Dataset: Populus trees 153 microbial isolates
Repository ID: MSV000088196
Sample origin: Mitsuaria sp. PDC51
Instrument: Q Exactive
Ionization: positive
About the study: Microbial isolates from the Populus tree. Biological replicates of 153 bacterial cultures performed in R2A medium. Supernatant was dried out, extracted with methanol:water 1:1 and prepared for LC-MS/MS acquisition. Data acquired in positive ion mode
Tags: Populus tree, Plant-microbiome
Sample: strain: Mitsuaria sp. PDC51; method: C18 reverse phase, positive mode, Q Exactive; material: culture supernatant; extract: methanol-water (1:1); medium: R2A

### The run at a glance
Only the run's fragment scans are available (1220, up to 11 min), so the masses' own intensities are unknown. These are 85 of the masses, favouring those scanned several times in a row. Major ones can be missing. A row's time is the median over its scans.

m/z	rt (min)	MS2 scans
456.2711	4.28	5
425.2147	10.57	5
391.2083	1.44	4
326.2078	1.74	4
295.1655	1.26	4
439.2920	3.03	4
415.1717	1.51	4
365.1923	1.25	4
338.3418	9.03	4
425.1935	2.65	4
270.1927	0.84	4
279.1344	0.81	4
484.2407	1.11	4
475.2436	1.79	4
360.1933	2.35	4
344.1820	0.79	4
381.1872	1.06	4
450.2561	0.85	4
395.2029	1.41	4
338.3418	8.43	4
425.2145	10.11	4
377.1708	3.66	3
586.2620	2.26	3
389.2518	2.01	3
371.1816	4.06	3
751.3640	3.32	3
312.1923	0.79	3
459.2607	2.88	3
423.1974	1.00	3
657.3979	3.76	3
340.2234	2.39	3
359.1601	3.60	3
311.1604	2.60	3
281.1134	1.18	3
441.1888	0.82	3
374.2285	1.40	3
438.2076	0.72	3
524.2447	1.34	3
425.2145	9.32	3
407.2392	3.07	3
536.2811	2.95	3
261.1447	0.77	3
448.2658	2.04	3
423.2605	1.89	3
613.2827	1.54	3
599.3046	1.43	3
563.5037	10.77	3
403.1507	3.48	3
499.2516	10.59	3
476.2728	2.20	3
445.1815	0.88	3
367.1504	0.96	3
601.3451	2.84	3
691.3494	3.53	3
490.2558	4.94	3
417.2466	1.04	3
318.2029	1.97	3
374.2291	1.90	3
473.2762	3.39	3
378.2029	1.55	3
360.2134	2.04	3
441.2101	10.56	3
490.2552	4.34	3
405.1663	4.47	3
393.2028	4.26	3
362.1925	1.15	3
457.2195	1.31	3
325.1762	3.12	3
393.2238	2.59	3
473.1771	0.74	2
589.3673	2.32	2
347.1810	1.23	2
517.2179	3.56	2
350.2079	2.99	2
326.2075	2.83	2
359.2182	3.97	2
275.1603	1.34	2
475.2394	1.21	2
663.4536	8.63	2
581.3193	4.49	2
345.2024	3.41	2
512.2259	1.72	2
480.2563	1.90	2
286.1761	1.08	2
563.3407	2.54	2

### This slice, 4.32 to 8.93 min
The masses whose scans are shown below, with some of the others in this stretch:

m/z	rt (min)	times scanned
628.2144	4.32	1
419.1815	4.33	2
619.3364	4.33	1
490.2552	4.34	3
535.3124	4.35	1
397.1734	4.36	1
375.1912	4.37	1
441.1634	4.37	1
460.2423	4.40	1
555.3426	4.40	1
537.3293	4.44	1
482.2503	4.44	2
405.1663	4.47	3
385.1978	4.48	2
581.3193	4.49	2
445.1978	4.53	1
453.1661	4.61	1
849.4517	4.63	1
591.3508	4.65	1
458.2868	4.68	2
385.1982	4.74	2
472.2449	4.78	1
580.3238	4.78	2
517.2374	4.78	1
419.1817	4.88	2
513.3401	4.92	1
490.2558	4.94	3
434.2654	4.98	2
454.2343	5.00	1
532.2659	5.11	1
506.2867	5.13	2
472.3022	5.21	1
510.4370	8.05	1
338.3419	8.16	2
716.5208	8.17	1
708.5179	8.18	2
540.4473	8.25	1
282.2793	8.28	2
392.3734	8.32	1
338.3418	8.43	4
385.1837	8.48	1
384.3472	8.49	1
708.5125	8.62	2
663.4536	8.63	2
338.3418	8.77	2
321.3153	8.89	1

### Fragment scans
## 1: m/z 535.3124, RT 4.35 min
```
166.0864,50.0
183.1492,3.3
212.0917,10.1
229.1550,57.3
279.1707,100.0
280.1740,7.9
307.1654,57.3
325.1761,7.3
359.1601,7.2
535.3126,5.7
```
Tentative composition C27H43N4O7+.
Peaks:
  535.3126: C27H43N4O7+ (precursor)
  359.1601: C19H23N2O5+
  325.1761: C16H25N2O5+
  307.1654: C16H23N2O4+
  279.1707: C15H23N2O3+
  229.1550: C11H21N2O3+
  212.0917: C10H14NO4+
  166.0864: C9H12NO2+

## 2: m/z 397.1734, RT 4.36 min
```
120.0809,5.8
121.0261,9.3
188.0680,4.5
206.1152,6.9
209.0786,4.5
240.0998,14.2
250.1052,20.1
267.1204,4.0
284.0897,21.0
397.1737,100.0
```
C20H26N2NaO5+; most likely C20H26N2O5 as [M+Na]+. No structure assigned.
Peaks:
  397.1737: C20H26N2NaO5+ (precursor)
  284.0897: C14H15NNaO4+
  267.1204: C12H20NaO5+
  250.1052: C11H17NNaO4+
  240.0998: C13H15NNaO2+
  209.0786: C9H14NaO4+
  206.1152: C10H17NNaO2+
  188.0680: C9H11NNaO2+
  121.0261: C5H6NaO2+

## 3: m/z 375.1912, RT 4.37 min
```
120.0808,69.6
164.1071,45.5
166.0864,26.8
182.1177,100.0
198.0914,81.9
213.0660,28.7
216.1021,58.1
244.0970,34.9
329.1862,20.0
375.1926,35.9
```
Appears at about the same time as scan 2, and together they fit one molecule, C20H26N2O5, as [M+Na]+ there and [M+H]+ here. So this ion is probably C20H27N2O5+.
Peaks:
  375.1926: C20H27N2O5+ (precursor)
  329.1862: C19H25N2O3+ (CH2O2 lost)
  244.0970: C14H14NO3+
  216.1021: C13H14NO2+
  213.0660: C12H9N2O2+
  198.0914: C13H12NO+
  182.1177: C10H16NO2+
  166.0864: C9H12NO2+
  164.1071: C10H14NO+

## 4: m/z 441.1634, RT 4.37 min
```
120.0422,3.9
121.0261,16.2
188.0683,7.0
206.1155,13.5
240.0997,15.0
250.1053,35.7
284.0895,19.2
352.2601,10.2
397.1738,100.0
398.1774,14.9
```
Tentative composition C21H26N2NaO7+.
Peaks:
  397.1738: C20H26N2NaO5+ (CO2 lost)
  284.0895: C14H15NNaO4+
  250.1053: C11H17NNaO4+
  240.0997: C13H15NNaO2+
  206.1155: C10H17NNaO2+
  188.0683: C9H11NNaO2+
  121.0261: C5H6NaO2+

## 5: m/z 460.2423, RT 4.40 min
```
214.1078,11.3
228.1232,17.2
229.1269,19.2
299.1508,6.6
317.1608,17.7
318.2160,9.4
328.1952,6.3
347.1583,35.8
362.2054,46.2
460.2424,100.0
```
C22H35N3NaO6+; most likely C22H35N3O6 as [M+Na]+. No structure assigned. This ion alone may not settle the call.
Peaks:
  460.2424: C22H35N3NaO6+ (precursor)
  362.2054: C17H29N3NaO4+ (C5H6O2 lost)
  347.1583: C16H24N2NaO5+
  318.2160: C16H29N3NaO2+
  317.1608: C16H24NNaO4+•
  228.1232: C11H18NO4+
  214.1078: C10H16NO4+

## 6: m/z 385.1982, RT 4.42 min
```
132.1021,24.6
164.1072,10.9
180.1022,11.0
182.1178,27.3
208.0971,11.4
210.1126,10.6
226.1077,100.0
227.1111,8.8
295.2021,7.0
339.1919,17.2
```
C18H29N2O7+; most likely C18H28N2O7 as [M+H]+. No structure assigned. Likely class: Carboxylic acids and derivatives.
Peaks:
  339.1919: C17H27N2O5+ (CH2O2 lost)
  295.2021: C16H27N2O3+ (C2H2O4 lost)
  226.1077: C11H16NO4+
  210.1126: C11H16NO3+
  208.0971: C11H14NO3+
  182.1178: C10H16NO2+
  180.1022: C10H14NO2+
  164.1072: C10H14NO+
  132.1021: C6H14NO2+

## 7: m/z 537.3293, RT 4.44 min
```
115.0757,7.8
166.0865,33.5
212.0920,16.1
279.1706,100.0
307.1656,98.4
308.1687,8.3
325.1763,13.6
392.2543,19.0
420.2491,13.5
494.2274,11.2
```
Fragments with one fitting formula: 115.0757 C6H11O2+. Candidate ion formulas, none certain: C27H45N4O7+ 0.20.

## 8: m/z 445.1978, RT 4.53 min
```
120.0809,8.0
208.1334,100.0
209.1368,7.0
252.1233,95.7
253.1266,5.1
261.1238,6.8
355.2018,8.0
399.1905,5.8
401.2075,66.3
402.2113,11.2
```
C23H29N2O7+; most likely C23H28N2O7 as [M+H]+. No structure assigned.
Peaks:
  401.2075: C22H29N2O5+ (CO2 lost)
  399.1905: C22H27N2O5+ (CH2O2 lost)
  355.2018: C21H27N2O3+ (C2H2O4 lost)
  261.1238: C14H17N2O3+
  252.1233: C13H18NO4+
  208.1334: C12H18NO2+

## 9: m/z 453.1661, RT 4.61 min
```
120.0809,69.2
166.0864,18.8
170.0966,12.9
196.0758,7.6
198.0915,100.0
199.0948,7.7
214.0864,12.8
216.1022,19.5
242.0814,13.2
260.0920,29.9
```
C24H25N2O7+; most likely C24H24N2O7 as [M+H]+. No structure assigned.
Peaks:
  260.0920: C14H14NO4+
  242.0814: C14H12NO3+
  216.1022: C13H14NO2+
  214.0864: C13H12NO2+
  198.0915: C13H12NO+
  196.0758: C13H10NO+
  170.0966: C12H12N+
  166.0864: C9H12NO2+

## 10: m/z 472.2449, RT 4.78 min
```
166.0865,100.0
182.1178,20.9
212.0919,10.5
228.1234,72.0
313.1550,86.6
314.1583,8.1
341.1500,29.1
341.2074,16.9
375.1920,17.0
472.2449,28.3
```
Tentative composition C25H34N3O6+. This ion alone may not settle the call.
Peaks:
  472.2449: C25H34N3O6+ (precursor)
  375.1920: C20H27N2O5+ (C5H7NO lost)
  341.2074: C17H29N2O5+
  341.1500: C19H21N2O4+
  313.1550: C18H21N2O3+
  228.1234: C11H18NO4+
  212.0919: C10H14NO4+
  182.1178: C10H16NO2+
  166.0865: C9H12NO2+

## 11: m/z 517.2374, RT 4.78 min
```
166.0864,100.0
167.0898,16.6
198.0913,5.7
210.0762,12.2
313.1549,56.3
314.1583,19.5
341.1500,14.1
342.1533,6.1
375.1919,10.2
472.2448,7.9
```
Candidate ion formulas, none certain: C27H37N2O6S+ 0.33.

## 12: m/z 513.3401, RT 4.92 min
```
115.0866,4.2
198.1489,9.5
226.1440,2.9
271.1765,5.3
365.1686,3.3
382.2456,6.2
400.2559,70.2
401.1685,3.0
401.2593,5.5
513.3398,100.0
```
Fragments with one fitting formula: 115.0866 C5H11N2O+. Candidate ion formulas, none certain: C24H45N6O6+ 0.13.

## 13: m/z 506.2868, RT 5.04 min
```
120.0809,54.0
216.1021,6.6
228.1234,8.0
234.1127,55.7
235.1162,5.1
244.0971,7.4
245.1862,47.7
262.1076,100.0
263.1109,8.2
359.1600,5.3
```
C26H40N3O7+; most likely C26H39N3O7 as [M+H]+. No structure assigned.
Peaks:
  359.1600: C19H23N2O5+
  262.1076: C14H16NO4+
  245.1862: C12H25N2O3+
  244.0971: C14H14NO3+
  234.1127: C13H16NO3+
  228.1234: C11H18NO4+
  216.1021: C13H14NO2+

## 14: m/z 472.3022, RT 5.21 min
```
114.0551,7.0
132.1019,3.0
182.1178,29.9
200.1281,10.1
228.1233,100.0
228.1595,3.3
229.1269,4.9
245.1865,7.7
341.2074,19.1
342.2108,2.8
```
C23H42N3O7+; most likely C23H41N3O7 as [M+H]+. No structure assigned.
Peaks:
  341.2074: C17H29N2O5+
  245.1865: C12H25N2O3+
  228.1233: C11H18NO4+
  200.1281: C10H18NO3+
  182.1178: C10H16NO2+
  114.0551: C5H8NO2+

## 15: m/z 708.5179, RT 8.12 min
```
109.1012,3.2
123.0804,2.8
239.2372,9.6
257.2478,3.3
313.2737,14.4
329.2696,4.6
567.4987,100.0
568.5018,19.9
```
Composition C37H75NO9P+; not identified further.
Peaks:
  567.4987: C35H67O5+
  329.2696: C19H37O4+
  313.2737: C19H37O3+
  239.2372: C16H31O+

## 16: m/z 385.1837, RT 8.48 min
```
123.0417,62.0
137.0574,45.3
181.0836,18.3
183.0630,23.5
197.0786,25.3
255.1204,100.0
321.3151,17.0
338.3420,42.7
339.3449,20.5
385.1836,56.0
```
C17H30NaO8+; most likely C17H30O8 as [M+Na]+. No structure assigned.
Peaks:
  385.1836: C17H30NaO8+ (precursor)
  255.1204: C11H20NaO5+
  197.0786: C8H14NaO4+
  183.0630: C7H12NaO4+
  181.0836: C8H14NaO3+
  137.0574: C6H10NaO2+
  123.0417: C5H8NaO2+

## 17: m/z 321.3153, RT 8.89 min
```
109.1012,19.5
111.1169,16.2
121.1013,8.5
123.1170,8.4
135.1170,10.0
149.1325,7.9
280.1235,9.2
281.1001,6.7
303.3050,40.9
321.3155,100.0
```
Composition C22H41O+; not identified further.
Peaks:
  321.3155: C22H41O+ (precursor)
  303.3050: C22H39+ (H2O lost)
  149.1325: C11H17+
  135.1170: C10H15+
  123.1170: C9H15+
  121.1013: C9H13+
  111.1169: C8H15+
  109.1012: C8H13+

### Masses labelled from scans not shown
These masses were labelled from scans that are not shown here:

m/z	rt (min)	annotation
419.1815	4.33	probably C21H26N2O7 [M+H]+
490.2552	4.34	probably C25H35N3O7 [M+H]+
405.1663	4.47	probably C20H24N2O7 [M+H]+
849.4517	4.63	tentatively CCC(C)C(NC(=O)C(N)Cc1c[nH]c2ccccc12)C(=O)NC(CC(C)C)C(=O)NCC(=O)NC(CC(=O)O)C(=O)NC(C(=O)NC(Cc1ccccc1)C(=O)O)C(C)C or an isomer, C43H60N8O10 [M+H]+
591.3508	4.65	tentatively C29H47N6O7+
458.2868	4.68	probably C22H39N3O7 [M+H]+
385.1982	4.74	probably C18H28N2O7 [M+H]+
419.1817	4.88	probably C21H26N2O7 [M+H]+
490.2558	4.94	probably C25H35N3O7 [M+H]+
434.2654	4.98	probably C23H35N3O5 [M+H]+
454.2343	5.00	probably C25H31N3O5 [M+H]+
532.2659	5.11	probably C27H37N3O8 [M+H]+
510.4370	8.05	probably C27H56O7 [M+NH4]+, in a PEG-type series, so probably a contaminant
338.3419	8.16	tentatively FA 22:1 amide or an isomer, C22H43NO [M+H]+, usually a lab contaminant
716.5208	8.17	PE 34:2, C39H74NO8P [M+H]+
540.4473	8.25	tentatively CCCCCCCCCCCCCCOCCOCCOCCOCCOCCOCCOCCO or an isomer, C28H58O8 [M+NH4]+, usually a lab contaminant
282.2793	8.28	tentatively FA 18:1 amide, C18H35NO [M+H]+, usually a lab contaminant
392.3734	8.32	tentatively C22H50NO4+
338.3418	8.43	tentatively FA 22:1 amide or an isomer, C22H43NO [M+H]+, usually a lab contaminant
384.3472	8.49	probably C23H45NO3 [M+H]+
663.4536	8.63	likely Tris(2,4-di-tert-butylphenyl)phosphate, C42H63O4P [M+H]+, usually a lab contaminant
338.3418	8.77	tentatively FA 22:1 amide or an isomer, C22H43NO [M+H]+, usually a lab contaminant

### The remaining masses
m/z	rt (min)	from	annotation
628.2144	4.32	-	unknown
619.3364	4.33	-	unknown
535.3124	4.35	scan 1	tentatively C27H43N4O7+
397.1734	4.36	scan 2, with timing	probably [M+Na]+ of the molecule that gives 375.1912 (C20H26N2O5)
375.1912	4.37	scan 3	probably C20H26N2O5 [M+H]+
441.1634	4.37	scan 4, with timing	probably [M+Na]+ of the molecule that gives 419.1815 (C21H26N2O7)
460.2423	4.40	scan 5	probably C22H35N3O6 [M+Na]+
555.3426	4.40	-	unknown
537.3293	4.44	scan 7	unknown
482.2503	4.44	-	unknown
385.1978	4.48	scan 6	probably C18H28N2O7 [M+H]+
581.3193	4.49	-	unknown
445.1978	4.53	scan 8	probably C23H28N2O7 [M+H]+
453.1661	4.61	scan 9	probably C24H24N2O7 [M+H]+
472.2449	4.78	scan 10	tentatively C25H34N3O6+
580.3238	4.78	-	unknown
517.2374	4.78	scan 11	unknown
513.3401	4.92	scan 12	unknown
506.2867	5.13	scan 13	probably C26H39N3O7 [M+H]+
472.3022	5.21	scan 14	probably C23H41N3O7 [M+H]+
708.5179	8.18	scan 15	C37H75NO9P+
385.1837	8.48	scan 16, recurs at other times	probably C17H30O8 [M+Na]+ (perhaps background, or a peak's tail)
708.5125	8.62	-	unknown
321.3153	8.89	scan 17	C22H41O+

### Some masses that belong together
- At 4.33 min, 2 masses probably come from one molecule, C21H26N2O7: 419.1815 [M+H]+ and 441.1634 [M+Na]+.
- At 4.37 min, 2 masses probably come from one molecule, C20H26N2O5: 375.1912 [M+H]+ and 397.1734 [M+Na]+.